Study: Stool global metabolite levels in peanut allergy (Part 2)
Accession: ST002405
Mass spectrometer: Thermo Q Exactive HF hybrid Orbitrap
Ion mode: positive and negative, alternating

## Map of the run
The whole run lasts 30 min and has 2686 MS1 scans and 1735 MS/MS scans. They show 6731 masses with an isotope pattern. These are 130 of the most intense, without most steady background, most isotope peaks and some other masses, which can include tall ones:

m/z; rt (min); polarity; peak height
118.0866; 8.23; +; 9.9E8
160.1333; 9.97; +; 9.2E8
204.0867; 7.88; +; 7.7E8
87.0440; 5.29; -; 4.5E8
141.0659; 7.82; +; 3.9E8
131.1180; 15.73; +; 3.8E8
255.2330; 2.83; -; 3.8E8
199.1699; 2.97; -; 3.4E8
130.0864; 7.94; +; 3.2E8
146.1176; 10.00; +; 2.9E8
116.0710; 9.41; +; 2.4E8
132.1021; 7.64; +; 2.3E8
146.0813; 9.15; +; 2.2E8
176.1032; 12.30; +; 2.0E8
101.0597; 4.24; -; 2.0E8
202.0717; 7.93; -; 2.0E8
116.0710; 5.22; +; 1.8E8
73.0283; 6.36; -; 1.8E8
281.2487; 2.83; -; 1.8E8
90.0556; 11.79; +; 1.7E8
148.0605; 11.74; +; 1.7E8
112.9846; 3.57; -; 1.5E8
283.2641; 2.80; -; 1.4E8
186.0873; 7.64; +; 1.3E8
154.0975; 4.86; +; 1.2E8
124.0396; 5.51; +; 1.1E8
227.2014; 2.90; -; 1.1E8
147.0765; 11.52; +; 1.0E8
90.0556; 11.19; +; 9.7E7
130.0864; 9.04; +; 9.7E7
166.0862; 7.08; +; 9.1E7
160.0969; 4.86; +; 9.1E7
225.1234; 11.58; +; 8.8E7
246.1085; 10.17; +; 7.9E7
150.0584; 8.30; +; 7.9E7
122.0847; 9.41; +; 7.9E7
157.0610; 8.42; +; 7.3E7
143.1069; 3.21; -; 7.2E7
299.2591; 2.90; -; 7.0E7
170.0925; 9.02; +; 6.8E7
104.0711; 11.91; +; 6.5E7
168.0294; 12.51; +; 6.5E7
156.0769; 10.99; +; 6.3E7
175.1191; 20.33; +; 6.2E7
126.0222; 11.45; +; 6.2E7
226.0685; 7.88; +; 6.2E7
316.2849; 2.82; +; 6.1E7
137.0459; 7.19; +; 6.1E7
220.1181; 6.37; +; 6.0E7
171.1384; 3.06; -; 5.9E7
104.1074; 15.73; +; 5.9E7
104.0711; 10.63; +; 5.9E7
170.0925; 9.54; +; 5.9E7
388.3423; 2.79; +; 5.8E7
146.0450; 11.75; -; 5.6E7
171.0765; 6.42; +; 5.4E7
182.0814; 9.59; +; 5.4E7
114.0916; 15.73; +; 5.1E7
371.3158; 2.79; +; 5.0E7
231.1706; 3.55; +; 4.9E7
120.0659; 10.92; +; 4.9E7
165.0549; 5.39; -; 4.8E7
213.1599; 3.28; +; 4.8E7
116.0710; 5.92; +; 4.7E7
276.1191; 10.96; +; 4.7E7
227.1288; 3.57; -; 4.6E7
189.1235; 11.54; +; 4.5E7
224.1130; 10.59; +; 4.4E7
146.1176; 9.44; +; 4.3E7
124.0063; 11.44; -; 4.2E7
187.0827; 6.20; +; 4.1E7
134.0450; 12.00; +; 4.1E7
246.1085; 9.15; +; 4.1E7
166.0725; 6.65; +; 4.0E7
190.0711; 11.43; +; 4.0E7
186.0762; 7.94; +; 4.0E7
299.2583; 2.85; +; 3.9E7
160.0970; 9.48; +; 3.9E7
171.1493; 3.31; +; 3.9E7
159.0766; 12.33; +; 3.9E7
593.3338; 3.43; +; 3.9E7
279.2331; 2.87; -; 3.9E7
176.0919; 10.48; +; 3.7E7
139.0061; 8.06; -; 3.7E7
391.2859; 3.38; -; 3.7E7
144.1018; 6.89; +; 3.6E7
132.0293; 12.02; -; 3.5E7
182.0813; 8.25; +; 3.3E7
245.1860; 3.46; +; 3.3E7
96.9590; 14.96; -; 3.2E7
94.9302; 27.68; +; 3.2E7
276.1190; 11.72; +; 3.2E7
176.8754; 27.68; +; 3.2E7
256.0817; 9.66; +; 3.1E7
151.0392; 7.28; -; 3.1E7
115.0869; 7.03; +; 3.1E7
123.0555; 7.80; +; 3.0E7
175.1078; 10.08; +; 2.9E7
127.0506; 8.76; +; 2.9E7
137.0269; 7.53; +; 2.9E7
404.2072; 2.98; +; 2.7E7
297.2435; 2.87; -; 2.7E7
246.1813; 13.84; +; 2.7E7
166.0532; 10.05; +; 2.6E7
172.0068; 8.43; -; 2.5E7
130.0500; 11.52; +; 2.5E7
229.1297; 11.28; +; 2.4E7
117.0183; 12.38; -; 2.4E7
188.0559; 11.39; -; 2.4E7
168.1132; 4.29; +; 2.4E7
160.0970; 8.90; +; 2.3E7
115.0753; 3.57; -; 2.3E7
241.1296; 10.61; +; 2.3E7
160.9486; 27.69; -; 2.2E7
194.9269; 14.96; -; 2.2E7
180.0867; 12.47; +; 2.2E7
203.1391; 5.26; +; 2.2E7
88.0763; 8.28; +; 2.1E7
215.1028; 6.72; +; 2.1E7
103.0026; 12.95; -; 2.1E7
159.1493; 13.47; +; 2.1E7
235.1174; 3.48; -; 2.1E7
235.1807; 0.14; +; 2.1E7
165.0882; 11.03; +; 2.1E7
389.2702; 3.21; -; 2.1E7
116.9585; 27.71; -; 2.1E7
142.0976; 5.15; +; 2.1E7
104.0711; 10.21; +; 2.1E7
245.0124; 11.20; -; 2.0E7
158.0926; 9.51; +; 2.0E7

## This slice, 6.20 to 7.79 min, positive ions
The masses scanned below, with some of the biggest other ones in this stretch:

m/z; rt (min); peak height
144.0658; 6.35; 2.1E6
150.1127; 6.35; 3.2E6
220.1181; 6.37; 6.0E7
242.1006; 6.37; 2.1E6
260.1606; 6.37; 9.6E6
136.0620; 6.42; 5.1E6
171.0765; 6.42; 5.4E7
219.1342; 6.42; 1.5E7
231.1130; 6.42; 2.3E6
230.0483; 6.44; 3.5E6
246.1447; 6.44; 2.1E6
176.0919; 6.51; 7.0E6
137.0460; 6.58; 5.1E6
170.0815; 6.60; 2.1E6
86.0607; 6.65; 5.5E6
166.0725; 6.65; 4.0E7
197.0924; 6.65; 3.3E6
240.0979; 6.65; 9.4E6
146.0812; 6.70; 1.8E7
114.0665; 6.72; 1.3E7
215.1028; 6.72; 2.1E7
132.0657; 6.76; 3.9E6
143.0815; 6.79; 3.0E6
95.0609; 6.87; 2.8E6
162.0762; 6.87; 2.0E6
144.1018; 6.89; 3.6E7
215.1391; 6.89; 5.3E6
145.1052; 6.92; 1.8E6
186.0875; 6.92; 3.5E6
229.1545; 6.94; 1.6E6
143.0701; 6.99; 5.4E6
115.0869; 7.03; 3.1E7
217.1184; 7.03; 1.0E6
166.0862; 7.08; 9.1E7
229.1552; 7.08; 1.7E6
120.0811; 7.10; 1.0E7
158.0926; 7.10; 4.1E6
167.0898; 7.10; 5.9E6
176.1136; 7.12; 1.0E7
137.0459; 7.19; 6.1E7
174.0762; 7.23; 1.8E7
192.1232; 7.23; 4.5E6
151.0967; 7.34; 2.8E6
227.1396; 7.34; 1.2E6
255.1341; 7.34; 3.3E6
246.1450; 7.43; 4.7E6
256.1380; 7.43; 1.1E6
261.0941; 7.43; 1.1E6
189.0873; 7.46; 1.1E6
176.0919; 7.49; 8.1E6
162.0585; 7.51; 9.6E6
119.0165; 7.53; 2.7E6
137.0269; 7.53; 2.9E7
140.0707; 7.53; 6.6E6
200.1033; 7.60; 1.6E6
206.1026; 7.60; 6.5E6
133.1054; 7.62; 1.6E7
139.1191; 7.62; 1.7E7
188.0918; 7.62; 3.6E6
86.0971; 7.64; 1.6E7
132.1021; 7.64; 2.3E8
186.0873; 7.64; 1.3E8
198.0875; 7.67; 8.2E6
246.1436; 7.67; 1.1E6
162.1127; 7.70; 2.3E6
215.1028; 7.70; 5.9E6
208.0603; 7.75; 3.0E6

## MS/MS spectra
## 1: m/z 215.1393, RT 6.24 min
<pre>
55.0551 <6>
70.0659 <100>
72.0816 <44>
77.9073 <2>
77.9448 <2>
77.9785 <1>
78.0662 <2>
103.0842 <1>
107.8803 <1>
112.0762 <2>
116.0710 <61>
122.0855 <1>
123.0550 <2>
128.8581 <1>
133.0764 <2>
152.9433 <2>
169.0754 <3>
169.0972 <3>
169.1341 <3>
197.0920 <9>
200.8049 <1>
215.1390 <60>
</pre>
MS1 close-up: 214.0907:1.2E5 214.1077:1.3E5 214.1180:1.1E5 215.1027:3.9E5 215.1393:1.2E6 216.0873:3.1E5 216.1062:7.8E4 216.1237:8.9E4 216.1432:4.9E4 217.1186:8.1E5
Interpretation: Tentatively Valylproline, CC(C)C(N)C(=O)N1CCCC1C(=O)O or a related isomer (C10H18N2O3, [M+H]+). Likely class: Carboxylic acids and derivatives.
Ranked candidates for C10H18N2O3 [M+H]+:
Valylproline, CC(C)C(N)C(=O)N1CCCC1C(=O)O, p=0.40
none of these, p=0.60
Peaks:
215.1390 C10H19N2O3+ precursor
116.0710 C5H10NO2+ (loss of C5H9NO)
72.0816 C4H10N+
70.0659 C4H8N+
55.0551 C4H7+

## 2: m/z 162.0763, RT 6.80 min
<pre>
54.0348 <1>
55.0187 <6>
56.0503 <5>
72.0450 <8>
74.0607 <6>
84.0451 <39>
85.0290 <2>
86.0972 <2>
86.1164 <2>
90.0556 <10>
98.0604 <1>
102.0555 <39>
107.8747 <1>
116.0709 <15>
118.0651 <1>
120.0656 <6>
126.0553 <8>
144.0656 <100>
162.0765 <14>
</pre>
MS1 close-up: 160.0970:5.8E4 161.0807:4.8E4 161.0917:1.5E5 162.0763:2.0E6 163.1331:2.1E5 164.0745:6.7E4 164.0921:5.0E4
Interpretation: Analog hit: Alaremycin 2 | CC(=O)NC(C)C(=O)CCC(=O)O | [M+H]+ | delta -26.0157 | -C2H2. Formula C6H11NO4, [M+H]+. The scaffold is a hypothesis.
Peaks:
162.0765 C6H12NO4+ precursor
144.0656 C6H10NO3+ (loss of H2O)
126.0553 C6H8NO2+ (loss of 2 H2O)
120.0656 C4H10NO3+ (loss of C2H2O)
116.0709 C5H10NO2+ (loss of CH2O2)
102.0555 C4H8NO2+ (loss of C2H4O2)
98.0604 C5H8NO+ (loss of CH2O2 + H2O)
85.0290 C4H5O2+ (loss of C2H7NO2)
84.0451 C4H6NO+ (loss of C2H6O3)
74.0607 C3H8NO+ (loss of C3H4O3)
72.0450 C3H6NO+ (loss of C3H6O3)
56.0503 C3H6N+
55.0187 C3H3O+
54.0348 C3H4N+

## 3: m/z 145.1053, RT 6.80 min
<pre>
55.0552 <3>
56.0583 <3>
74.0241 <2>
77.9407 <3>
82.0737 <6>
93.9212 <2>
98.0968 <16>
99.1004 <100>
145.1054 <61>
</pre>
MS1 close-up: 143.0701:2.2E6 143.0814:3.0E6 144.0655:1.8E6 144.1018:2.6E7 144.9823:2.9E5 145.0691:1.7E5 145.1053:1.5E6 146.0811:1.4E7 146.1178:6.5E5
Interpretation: Losses from the precursor: CH2O2 to 99.1004. No formula scored well. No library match.

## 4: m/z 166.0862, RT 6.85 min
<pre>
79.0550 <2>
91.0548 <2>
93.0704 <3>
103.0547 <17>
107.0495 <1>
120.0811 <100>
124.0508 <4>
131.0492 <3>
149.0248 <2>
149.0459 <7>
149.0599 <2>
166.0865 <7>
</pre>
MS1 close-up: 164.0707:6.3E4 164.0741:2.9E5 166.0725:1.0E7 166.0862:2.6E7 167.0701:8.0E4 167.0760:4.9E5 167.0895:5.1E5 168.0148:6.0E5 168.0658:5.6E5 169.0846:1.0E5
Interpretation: Likely Phenylalanine, NC(Cc1ccccc1)C(=O)O or a close isomer (C9H11NO2, [M+H]+).
Ranked candidates for C9H11NO2 [M+H]+:
Phenylalanine, NC(Cc1ccccc1)C(=O)O, p=0.50
none of these, p=0.50
Peaks:
166.0865 C9H12NO2+ precursor
120.0811 C8H10N+ (loss of CH2O2)
103.0547 C8H7+ (loss of CH5NO2)

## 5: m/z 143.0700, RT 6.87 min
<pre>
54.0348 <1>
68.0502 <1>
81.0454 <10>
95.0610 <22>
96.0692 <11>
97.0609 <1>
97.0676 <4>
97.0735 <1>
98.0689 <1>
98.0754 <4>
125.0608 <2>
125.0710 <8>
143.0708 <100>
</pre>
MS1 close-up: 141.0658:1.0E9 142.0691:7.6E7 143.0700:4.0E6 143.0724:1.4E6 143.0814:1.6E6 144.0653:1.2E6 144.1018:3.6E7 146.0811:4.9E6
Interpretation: Ion formula probably C7H11O3+. This spectrum alone may not be enough to confirm it.

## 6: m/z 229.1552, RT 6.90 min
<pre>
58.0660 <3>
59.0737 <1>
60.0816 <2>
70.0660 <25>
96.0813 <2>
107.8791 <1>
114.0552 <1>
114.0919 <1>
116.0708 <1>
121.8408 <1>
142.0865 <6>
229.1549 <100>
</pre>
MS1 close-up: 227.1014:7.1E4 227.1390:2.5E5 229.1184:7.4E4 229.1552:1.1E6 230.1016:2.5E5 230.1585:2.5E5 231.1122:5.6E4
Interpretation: Composition C11H21N2O3+; not identified further.
Peaks:
229.1549 C11H21N2O3+ precursor
142.0865 C7H12NO2+ (loss of C4H9NO)
114.0552 C5H8NO2+
96.0813 C6H10N+
70.0660 C4H8N+
60.0816 C3H10N+
58.0660 C3H8N+

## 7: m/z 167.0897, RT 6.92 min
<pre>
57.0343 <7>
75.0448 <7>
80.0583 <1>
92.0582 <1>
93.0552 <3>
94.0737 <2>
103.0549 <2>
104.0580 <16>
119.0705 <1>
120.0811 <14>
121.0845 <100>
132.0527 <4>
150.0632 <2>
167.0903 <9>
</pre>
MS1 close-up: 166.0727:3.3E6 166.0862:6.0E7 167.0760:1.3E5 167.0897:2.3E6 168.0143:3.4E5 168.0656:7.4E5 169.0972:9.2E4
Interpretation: Composition C9H12NO2+; not identified further. The selected precursor is its M+1 isotope peak.

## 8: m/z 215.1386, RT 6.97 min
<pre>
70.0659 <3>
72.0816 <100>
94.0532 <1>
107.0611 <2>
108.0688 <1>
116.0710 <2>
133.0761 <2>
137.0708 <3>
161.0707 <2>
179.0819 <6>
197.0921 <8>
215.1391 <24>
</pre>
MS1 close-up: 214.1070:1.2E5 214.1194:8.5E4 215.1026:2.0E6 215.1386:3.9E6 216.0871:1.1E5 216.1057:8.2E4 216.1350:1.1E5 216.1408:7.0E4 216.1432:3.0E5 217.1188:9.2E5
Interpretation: Likely formula C10H18N2O3 ([M+H]+, ion C10H19N2O3+).
Ranked candidates for C10H18N2O3 [M+H]+:
1-[2-(propylamino)acetyl]pyrrolidine-2-carboxylic acid, CCCNCC(=O)N1CCCC1C(=O)O, p=0.07
Valylproline, CC(C)C(N)C(=O)N1CCCC1C(=O)O, p=0.05
1-[2-(propan-2-ylamino)acetyl]pyrrolidine-2-carboxylic acid, CC(C)NCC(=O)N1CCCC1C(=O)O, p=0.04
none of these, p=0.84
Peaks:
215.1391 C10H19N2O3+ precursor
72.0816 C4H10N+

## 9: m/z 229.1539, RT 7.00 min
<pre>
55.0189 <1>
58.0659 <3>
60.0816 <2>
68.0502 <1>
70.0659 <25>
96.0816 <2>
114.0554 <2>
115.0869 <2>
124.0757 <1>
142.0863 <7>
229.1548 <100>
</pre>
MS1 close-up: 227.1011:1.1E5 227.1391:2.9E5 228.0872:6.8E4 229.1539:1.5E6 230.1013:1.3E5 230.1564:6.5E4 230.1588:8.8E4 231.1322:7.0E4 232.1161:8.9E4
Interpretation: Composition C11H21N2O3+; not identified further.
Peaks:
229.1548 C11H21N2O3+ precursor
142.0863 C7H12NO2+ (loss of C4H9NO)
115.0869 C5H11N2O+
114.0554 C5H8NO2+
96.0816 C6H10N+
70.0659 C4H8N+
60.0816 C3H10N+
58.0659 C3H8N+

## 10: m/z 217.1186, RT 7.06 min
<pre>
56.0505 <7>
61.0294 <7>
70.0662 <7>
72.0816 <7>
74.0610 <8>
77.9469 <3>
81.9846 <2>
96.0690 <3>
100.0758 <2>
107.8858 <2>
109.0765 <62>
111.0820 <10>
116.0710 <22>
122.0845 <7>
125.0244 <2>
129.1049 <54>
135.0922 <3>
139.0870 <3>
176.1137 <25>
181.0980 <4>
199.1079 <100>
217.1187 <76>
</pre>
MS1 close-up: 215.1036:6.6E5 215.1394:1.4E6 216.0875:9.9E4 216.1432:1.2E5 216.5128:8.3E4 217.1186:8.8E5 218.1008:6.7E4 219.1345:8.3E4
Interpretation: Likely formula C9H16N2O4 ([M+H]+, ion C9H17N2O4+). Likely class: Carboxylic acids and derivatives.
Peaks:
217.1187 C9H17N2O4+ precursor
199.1079 C9H15N2O3+ (loss of H2O)
116.0710 C5H10NO2+
109.0765 C6H9N2+
74.0610 C3H8NO+
72.0816 C4H10N+
70.0662 C4H8N+
61.0294 C2H5O2+
56.0505 C3H6N+

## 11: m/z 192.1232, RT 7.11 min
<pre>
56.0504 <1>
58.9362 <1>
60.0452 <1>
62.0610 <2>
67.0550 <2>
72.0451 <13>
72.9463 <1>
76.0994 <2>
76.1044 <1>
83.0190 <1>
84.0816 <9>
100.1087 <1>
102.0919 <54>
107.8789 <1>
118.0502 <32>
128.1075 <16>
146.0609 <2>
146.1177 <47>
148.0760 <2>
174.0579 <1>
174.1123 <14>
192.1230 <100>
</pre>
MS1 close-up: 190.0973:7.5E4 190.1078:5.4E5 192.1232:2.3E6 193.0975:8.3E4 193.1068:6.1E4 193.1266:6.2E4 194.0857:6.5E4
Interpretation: Likely formula C8H17NO4 ([M+H]+, ion C8H18NO4+). Likely class: Carboxylic acids and derivatives.
Ranked candidates for C8H17NO4 [M+H]+:
CC(O)C(C)C(NCCO)C(=O)O (in silico), p=0.12
none of these, p=0.88
Peaks:
192.1230 C8H18NO4+ precursor
174.1123 C8H16NO3+ (loss of H2O)
146.1177 C7H16NO2+ (loss of CH2O2)
128.1075 C7H14NO+ (loss of CH2O2 + H2O)
118.0502 C4H8NO3+ (loss of C4H10O)
102.0919 C5H12NO+ (loss of C3H6O3)
84.0816 C5H10N+
72.0451 C3H6NO+

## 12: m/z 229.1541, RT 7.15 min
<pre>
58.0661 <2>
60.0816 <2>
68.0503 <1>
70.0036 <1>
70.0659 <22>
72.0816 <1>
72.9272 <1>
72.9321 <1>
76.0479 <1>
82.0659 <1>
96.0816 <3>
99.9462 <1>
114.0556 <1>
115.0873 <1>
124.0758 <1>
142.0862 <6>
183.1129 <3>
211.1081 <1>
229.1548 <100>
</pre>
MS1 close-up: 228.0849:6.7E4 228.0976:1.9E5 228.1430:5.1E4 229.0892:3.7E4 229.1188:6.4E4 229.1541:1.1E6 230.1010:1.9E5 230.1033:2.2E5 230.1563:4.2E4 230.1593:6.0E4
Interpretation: Composition C11H21N2O3+; not identified further. Likely class: Carboxylic acids and derivatives.
Peaks:
229.1548 C11H21N2O3+ precursor
183.1129 C9H15N2O2+ (loss of C2H6O)
142.0862 C7H12NO2+ (loss of C4H9NO)
114.0556 C5H8NO2+
96.0816 C6H10N+
82.0659 C5H8N+
72.0816 C4H10N+
70.0659 C4H8N+
60.0816 C3H10N+
58.0661 C3H8N+

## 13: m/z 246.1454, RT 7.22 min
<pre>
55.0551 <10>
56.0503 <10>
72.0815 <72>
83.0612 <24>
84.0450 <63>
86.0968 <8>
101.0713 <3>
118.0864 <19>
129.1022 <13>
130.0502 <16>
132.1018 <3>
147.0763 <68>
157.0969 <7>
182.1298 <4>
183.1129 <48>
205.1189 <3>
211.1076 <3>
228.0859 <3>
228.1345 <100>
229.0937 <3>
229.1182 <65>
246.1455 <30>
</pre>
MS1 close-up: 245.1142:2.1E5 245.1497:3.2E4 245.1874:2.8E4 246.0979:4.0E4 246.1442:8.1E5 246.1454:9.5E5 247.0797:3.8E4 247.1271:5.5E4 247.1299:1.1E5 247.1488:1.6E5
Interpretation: Likely formula C10H19N3O4 ([M+H]+, ion C10H20N3O4+).
Ranked candidates for C10H19N3O4 [M+H]+:
Glutaminyl-Valine, CC(C)C(NC(=O)C(N)CCC(N)=O)C(=O)O, p=0.45
none of these, p=0.55
Peaks:
246.1455 C10H20N3O4+ precursor
229.1182 C10H17N2O4+ (loss of NH3)
228.1345 C10H18N3O3+ (loss of H2O)
183.1129 C9H15N2O2+ (loss of CH5NO2)
157.0969 C7H13N2O2+ (loss of C3H7NO2)
147.0763 C5H11N2O3+ (loss of C5H9NO)
130.0502 C5H8NO3+
129.1022 C6H13N2O+
118.0864 C5H12NO2+
86.0968 C5H12N+
84.0450 C4H6NO+
83.0612 C4H7N2+
72.0815 C4H10N+
56.0503 C3H6N+
55.0551 C4H7+

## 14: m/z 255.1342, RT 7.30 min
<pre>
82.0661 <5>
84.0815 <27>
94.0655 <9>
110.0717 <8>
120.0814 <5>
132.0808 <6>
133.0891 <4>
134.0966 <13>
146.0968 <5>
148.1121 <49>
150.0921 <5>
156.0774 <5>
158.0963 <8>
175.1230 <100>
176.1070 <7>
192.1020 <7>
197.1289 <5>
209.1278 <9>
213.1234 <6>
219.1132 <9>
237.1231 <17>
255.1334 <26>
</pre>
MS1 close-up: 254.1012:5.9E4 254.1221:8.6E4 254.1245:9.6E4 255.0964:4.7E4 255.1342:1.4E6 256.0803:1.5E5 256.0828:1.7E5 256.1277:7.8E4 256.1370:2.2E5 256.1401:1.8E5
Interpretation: [M+H]+ of C12H18N2O4; best candidate, uncertain: pyrraline, NC(CCCCn1c(C=O)ccc1CO)C(=O)O. Likely class: Carboxylic acids and derivatives.
Ranked candidates for C12H18N2O4 [M+H]+:
pyrraline, NC(CCCCn1c(C=O)ccc1CO)C(=O)O, p=0.69
NC(CCCCc1cc(CO)[nH]c1C=O)C(=O)O, p=0.04
none of these, p=0.27
Peaks:
255.1334 C12H19N2O4+ precursor
237.1231 C12H17N2O3+ (loss of H2O)
219.1132 C12H15N2O2+ (loss of 2 H2O)
213.1234 C10H17N2O3+ (loss of C2H2O)
209.1278 C11H17N2O2+ (loss of CH2O2)
197.1289 C10H17N2O2+ (loss of C2H2O2)
192.1020 C11H14NO2+ (loss of CH5NO2)
176.1070 C11H14NO+ (loss of CH5NO3)
175.1230 C11H15N2+ (loss of CH4O4)
158.0963 C11H12N+
150.0921 C9H12NO+
148.1121 C10H14N+
146.0968 C10H12N+
134.0966 C9H12N+
132.0808 C9H10N+
120.0814 C8H10N+
94.0655 C6H8N+
84.0815 C5H10N+
82.0661 C5H8N+

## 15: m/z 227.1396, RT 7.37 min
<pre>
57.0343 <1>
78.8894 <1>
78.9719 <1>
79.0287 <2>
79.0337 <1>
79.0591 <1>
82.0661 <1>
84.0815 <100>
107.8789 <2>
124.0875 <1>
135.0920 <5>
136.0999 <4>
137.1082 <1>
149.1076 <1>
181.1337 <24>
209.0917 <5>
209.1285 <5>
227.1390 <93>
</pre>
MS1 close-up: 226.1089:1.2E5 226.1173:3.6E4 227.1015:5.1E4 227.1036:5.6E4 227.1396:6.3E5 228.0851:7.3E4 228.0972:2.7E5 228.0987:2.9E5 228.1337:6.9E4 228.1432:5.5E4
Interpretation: Likely formula C11H18N2O3 ([M+H]+, ion C11H19N2O3+).
Peaks:
227.1390 C11H19N2O3+ precursor
209.1285 C11H17N2O2+ (loss of H2O)
181.1337 C10H17N2O+ (loss of CH2O2)
135.0920 C8H11N2+ (loss of C3H8O3)
84.0815 C5H10N+

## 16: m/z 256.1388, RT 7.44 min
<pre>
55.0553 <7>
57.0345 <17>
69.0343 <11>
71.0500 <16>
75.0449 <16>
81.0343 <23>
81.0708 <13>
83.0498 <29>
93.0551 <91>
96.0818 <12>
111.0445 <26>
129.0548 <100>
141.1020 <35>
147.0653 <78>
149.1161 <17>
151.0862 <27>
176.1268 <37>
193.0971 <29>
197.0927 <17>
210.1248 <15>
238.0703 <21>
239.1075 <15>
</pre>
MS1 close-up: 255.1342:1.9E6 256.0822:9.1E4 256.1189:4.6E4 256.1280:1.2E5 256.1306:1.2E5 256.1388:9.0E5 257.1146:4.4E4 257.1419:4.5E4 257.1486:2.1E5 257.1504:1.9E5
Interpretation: Likely formula C9H18O7 ([M+NH4]+, ion C9H22NO7+).
Peaks:
147.0653 C6H11O4+
129.0548 C6H9O3+
111.0445 C6H7O2+
93.0551 C3H9O3+
83.0498 C5H7O+
81.0708 C6H9+
81.0343 C5H5O+
75.0449 C3H7O2+
71.0500 C4H7O+
69.0343 C4H5O+
57.0345 C3H5O+
55.0553 C4H7+

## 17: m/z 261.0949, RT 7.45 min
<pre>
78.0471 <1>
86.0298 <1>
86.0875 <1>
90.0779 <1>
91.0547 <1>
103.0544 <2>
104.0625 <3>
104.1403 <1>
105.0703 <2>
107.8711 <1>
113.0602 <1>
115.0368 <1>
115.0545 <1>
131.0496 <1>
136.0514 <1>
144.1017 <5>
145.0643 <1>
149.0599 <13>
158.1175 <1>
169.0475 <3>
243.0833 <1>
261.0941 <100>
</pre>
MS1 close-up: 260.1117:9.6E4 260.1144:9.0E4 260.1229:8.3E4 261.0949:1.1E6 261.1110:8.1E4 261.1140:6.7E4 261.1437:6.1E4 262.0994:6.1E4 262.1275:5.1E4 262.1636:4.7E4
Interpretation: Composition C9H18NaO7+; not identified further. Another ion of the same compound would help confirm this.

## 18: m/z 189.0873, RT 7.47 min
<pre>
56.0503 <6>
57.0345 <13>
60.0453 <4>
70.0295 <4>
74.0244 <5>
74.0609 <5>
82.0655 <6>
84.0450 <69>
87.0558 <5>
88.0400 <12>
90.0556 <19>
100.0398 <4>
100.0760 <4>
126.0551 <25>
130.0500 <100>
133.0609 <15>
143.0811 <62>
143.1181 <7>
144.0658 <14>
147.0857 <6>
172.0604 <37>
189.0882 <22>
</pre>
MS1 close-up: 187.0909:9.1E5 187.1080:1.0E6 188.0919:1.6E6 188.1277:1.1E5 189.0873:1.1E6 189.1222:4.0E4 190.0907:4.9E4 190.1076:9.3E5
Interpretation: Likely formula C7H12N2O4 ([M+H]+, ion C7H13N2O4+). Likely class: Carboxylic acids and derivatives.
Ranked candidates for C7H12N2O4 [M+H]+:
Aceglutamide, CC(=O)NC(CCC(N)=O)C(=O)O, p=0.09
4-amino-4-oxo-2-(propanoylamino)butanoic acid, CCC(=O)NC(CC(N)=O)C(=O)O (in silico), p=0.07
none of these, p=0.84
Peaks:
189.0882 C7H13N2O4+ precursor
172.0604 C7H10NO4+ (loss of NH3)
144.0658 C6H10NO3+ (loss of CH3NO)
143.0811 C6H11N2O2+ (loss of CH2O2)
133.0609 C4H9N2O3+ (loss of C3H4O)
130.0500 C5H8NO3+ (loss of C2H5NO)
126.0551 C6H8NO2+ (loss of CH5NO2)
100.0760 C5H10NO+ (loss of C2H3NO3)
100.0398 C4H6NO2+ (loss of C3H7NO2)
90.0556 C3H8NO2+ (loss of C4H5NO2)
88.0400 C3H6NO2+
87.0558 C3H7N2O+
84.0450 C4H6NO+
82.0655 C5H8N+
74.0609 C3H8NO+
74.0244 C2H4NO2+
70.0295 C3H4NO+
60.0453 C2H6NO+
57.0345 C3H5O+
56.0503 C3H6N+

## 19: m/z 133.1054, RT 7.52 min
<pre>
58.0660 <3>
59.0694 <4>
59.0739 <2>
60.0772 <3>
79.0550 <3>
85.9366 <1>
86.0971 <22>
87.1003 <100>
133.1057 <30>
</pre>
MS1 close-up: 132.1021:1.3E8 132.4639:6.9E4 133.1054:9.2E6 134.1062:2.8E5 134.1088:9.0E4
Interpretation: Losses from the precursor: CH2O2 to 87.1003. No formula scored well. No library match.

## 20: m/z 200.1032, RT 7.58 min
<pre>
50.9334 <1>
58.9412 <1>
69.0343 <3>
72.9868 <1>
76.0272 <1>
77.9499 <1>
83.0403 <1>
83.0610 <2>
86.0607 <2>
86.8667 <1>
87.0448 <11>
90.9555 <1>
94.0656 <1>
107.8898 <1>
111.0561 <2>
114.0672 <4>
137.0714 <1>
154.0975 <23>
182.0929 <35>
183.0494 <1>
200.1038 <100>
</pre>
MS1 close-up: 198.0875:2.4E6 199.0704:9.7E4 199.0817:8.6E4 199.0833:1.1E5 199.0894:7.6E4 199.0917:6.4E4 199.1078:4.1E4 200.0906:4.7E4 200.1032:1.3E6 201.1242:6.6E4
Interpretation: Likely formula C8H13N3O3 ([M+H]+, ion C8H14N3O3+). Likely class: Carboxylic acids and derivatives.
Ranked candidates for C8H13N3O3 [M+H]+:
4-(2-imino-3-methyl-5-oxoimidazolidin-1-yl)butanoic acid, CN1CC(=O)N(CCCC(=O)O)C1=N, p=0.20
CN1CC(=O)NC1=NCCCC(=O)O (in silico), p=0.03
none of these, p=0.77
Peaks:
200.1038 C8H14N3O3+ precursor
182.0929 C8H12N3O2+ (loss of H2O)
154.0975 C7H12N3O+ (loss of CH2O2)
114.0672 C4H8N3O+ (loss of C4H6O2)
111.0561 C5H7N2O+ (loss of C3H7NO2)
87.0448 C4H7O2+
86.0607 C4H8NO+
83.0610 C4H7N2+
69.0343 C4H5O+

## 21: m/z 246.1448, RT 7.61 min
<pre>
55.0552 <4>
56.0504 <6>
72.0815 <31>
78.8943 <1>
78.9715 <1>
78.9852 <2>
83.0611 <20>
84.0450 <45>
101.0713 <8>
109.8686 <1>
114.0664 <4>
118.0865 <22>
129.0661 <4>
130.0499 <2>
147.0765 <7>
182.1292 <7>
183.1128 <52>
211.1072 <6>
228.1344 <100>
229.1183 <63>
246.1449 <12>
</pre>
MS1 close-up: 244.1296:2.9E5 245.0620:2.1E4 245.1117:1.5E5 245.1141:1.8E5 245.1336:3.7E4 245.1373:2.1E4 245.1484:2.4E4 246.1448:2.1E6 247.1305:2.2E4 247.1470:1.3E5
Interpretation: Likely formula C10H19N3O4 ([M+H]+, ion C10H20N3O4+). Likely class: Carboxylic acids and derivatives.
Ranked candidates for C10H19N3O4 [M+H]+:
Glutaminyl-Valine, CC(C)C(NC(=O)C(N)CCC(N)=O)C(=O)O, p=0.45
none of these, p=0.55
Peaks:
246.1449 C10H20N3O4+ precursor
229.1183 C10H17N2O4+ (loss of NH3)
228.1344 C10H18N3O3+ (loss of H2O)
211.1072 C10H15N2O3+ (loss of H2O + NH3)
183.1128 C9H15N2O2+ (loss of CH5NO2)
182.1292 C9H16N3O+ (loss of CH2O2 + H2O)
147.0765 C5H11N2O3+ (loss of C5H9NO)
118.0865 C5H12NO2+
114.0664 C4H8N3O+
101.0713 C4H9N2O+
84.0450 C4H6NO+
83.0611 C4H7N2+
72.0815 C4H10N+
56.0504 C3H6N+
55.0552 C4H7+

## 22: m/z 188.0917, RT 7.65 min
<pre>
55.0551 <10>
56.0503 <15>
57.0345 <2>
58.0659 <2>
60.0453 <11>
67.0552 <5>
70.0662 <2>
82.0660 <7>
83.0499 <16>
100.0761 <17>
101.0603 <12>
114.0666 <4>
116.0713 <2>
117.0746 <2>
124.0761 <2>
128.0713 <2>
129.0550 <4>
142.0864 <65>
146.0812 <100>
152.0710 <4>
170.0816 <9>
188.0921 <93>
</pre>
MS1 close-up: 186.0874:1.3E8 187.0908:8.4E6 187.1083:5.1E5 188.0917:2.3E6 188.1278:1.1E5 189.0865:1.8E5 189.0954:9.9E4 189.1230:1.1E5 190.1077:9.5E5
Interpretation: Likely formula C8H13NO4 ([M+H]+, ion C8H14NO4+).
Ranked candidates for C8H13NO4 [M+H]+:
5-(acetamidomethyl)oxolane-2-carboxylic acid, CC(=O)NCC1CCC(C(=O)O)O1, p=0.08
6-acetamido-2-oxohexanoic acid, CC(=O)NCCCCC(=O)C(=O)O, p=0.04
none of these, p=0.88
Peaks:
188.0921 C8H14NO4+ precursor
170.0816 C8H12NO3+ (loss of H2O)
152.0710 C8H10NO2+ (loss of 2 H2O)
146.0812 C6H12NO3+ (loss of C2H2O)
142.0864 C7H12NO2+ (loss of CH2O2)
129.0550 C6H9O3+ (loss of C2H5NO)
101.0603 C5H9O2+ (loss of C3H5NO2)
100.0761 C5H10NO+ (loss of C3H4O3)
83.0499 C5H7O+
82.0660 C5H8N+
67.0552 C5H7+
60.0453 C2H6NO+
56.0503 C3H6N+
55.0551 C4H7+

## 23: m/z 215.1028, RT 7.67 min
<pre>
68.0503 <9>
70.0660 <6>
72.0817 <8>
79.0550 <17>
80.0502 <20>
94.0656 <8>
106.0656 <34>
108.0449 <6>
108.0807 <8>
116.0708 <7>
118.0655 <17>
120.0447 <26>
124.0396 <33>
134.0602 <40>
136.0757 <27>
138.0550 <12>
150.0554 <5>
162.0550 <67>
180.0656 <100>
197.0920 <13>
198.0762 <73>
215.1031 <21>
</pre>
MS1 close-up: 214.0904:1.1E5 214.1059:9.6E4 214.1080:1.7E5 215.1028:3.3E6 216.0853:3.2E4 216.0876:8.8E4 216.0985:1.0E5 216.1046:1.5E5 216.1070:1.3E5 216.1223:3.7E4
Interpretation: Composition C9H15N2O4+; not identified further.
Peaks:
215.1031 C9H15N2O4+ precursor
198.0762 C9H12NO4+ (loss of NH3)
197.0920 C9H13N2O3+ (loss of H2O)
180.0656 C9H10NO3+ (loss of H2O + NH3)
162.0550 C9H8NO2+ (loss of 2 H2O + NH3)
150.0554 C8H8NO2+
138.0550 C7H8NO2+ (loss of C2H7NO2)
136.0757 C8H10NO+ (loss of CH5NO3)
134.0602 C8H8NO+
124.0396 C6H6NO2+ (loss of C3H9NO2)
120.0447 C7H6NO+
118.0655 C8H8N+
116.0708 C5H10NO2+ (loss of C4H5NO2)
108.0807 C7H10N+
108.0449 C6H6NO+
106.0656 C7H8N+
94.0656 C6H8N+
80.0502 C5H6N+
79.0550 C6H7+
72.0817 C4H10N+
70.0660 C4H8N+
68.0503 C4H6N+

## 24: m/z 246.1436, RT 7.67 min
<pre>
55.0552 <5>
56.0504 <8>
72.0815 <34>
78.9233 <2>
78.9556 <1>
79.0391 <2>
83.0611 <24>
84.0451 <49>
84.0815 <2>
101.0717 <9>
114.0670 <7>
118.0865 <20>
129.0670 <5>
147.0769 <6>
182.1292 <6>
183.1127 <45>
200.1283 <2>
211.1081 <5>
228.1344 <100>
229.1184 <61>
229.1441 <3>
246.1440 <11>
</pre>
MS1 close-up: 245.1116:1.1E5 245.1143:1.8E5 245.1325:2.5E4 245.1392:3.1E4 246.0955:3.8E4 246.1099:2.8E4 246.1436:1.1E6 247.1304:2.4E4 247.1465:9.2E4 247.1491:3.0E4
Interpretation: Likely formula C10H19N3O4 ([M+H]+, ion C10H20N3O4+).
Ranked candidates for C10H19N3O4 [M+H]+:
Glutaminyl-Valine, CC(C)C(NC(=O)C(N)CCC(N)=O)C(=O)O, p=0.45
none of these, p=0.55
Peaks:
246.1440 C10H20N3O4+ precursor
229.1184 C10H17N2O4+ (loss of NH3)
228.1344 C10H18N3O3+ (loss of H2O)
211.1081 C10H15N2O3+ (loss of H2O + NH3)
183.1127 C9H15N2O2+ (loss of CH5NO2)
182.1292 C9H16N3O+ (loss of CH2O2 + H2O)
147.0769 C5H11N2O3+ (loss of C5H9NO)
129.0670 C5H9N2O2+
118.0865 C5H12NO2+
114.0670 C4H8N3O+
101.0717 C4H9N2O+
84.0451 C4H6NO+
83.0611 C4H7N2+
72.0815 C4H10N+
56.0504 C3H6N+
55.0552 C4H7+

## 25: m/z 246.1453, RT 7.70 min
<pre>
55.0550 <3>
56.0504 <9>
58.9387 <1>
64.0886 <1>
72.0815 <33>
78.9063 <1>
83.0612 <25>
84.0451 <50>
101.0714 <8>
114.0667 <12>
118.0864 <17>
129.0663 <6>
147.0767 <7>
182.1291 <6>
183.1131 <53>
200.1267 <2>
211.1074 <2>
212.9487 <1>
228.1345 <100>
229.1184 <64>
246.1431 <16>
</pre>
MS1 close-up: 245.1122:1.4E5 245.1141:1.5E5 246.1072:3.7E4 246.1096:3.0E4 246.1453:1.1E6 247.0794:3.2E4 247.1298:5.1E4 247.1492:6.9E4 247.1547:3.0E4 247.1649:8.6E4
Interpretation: Likely formula C10H19N3O4 ([M+H]+, ion C10H20N3O4+). Likely class: Carboxylic acids and derivatives.
Ranked candidates for C10H19N3O4 [M+H]+:
Glutaminyl-Valine, CC(C)C(NC(=O)C(N)CCC(N)=O)C(=O)O, p=0.45
none of these, p=0.55
Peaks:
246.1431 C10H20N3O4+ precursor
229.1184 C10H17N2O4+ (loss of NH3)
228.1345 C10H18N3O3+ (loss of H2O)
183.1131 C9H15N2O2+ (loss of CH5NO2)
182.1291 C9H16N3O+ (loss of CH2O2 + H2O)
147.0767 C5H11N2O3+ (loss of C5H9NO)
129.0663 C5H9N2O2+
118.0864 C5H12NO2+
114.0667 C4H8N3O+
101.0714 C4H9N2O+
84.0451 C4H6NO+
83.0612 C4H7N2+
72.0815 C4H10N+
56.0504 C3H6N+

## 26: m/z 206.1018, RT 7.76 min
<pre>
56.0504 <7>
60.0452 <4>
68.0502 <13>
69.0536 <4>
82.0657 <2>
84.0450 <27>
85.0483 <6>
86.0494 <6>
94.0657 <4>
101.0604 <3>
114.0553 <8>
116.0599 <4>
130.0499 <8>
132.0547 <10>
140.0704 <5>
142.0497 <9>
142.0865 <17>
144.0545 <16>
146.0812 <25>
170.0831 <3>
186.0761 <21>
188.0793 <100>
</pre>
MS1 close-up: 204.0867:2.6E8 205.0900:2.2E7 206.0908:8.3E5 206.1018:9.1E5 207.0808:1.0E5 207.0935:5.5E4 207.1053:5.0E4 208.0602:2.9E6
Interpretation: Composition C8H16NO5+; not identified further. A better scan would help confirm this. Much of the strong signal is not assigned to this ion.

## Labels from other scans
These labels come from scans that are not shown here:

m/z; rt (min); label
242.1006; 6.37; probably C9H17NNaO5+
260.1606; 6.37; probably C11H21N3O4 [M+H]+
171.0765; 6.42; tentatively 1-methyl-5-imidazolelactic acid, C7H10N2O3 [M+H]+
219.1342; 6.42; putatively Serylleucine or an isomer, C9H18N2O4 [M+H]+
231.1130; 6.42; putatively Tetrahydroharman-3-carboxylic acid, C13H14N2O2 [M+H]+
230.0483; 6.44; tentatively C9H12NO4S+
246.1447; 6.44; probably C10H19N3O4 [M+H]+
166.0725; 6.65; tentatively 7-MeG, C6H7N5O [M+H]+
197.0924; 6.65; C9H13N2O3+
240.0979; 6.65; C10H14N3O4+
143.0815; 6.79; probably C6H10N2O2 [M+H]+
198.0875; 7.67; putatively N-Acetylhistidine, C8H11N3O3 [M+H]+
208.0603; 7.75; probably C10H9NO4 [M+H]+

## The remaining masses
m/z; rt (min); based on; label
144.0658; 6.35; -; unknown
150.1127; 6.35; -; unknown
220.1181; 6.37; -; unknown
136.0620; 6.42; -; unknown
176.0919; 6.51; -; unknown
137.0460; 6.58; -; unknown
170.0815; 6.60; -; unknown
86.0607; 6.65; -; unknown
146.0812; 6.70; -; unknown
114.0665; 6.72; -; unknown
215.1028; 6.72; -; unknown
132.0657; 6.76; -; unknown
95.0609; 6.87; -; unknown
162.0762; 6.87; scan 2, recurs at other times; probably C6H11NO4 [M+H]+ (perhaps background, or a peak's tail)
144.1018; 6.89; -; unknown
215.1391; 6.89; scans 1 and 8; tentatively Valylproline or an isomer, C10H18N2O3 [M+H]+
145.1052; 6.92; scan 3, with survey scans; probably an isotope peak of 144.1018
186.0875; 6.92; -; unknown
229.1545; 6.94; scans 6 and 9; C11H21N2O3+
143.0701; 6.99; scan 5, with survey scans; probably an isotope peak of 141.0658, and not the ion that its scan alone suggests
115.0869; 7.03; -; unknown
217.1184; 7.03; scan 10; probably C9H16N2O4 [M+H]+
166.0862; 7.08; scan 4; likely Phenylalanine or an isomer, C9H11NO2 [M+H]+
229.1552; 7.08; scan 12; C11H21N2O3+
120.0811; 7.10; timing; probably an in-source fragment of the molecule that gives 166.0862 (likely Phenylalanine or an isomer)
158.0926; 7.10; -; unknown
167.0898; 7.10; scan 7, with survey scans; probably an isotope peak of 166.0862
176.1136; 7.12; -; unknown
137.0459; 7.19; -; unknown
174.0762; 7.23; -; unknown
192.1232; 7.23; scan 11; probably C8H17NO4 [M+H]+
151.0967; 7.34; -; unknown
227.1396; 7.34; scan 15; probably C11H18N2O3 [M+H]+
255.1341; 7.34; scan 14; tentatively pyrraline, C12H18N2O4 [M+H]+
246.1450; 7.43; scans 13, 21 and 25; probably C10H19N3O4 [M+H]+
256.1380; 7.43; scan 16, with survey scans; probably an isotope peak of 255.1341, and not the ion that its scan alone suggests
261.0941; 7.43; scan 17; probably C9H18NaO7+
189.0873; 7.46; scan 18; probably C7H12N2O4 [M+H]+
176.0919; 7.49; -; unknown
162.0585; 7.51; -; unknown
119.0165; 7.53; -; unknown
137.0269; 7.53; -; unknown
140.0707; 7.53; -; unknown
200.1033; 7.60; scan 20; probably C8H13N3O3 [M+H]+
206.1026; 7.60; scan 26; probably C8H16NO5+ (the spectrum may be mixed)
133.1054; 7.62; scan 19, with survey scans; probably an isotope peak of 132.1021
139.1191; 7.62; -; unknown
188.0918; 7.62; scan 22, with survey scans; probably an isotope peak of 186.0873, and not the ion that its scan alone suggests
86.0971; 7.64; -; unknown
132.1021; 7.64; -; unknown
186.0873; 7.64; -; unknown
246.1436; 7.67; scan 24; probably C10H19N3O4 [M+H]+
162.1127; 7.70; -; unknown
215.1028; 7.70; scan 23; C9H15N2O4+

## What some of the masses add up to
- At 7.08 min, 2 masses probably come from one molecule, likely Phenylalanine or an isomer (C9H11NO2): 166.0862 [M+H]+ and 120.0811 fragment.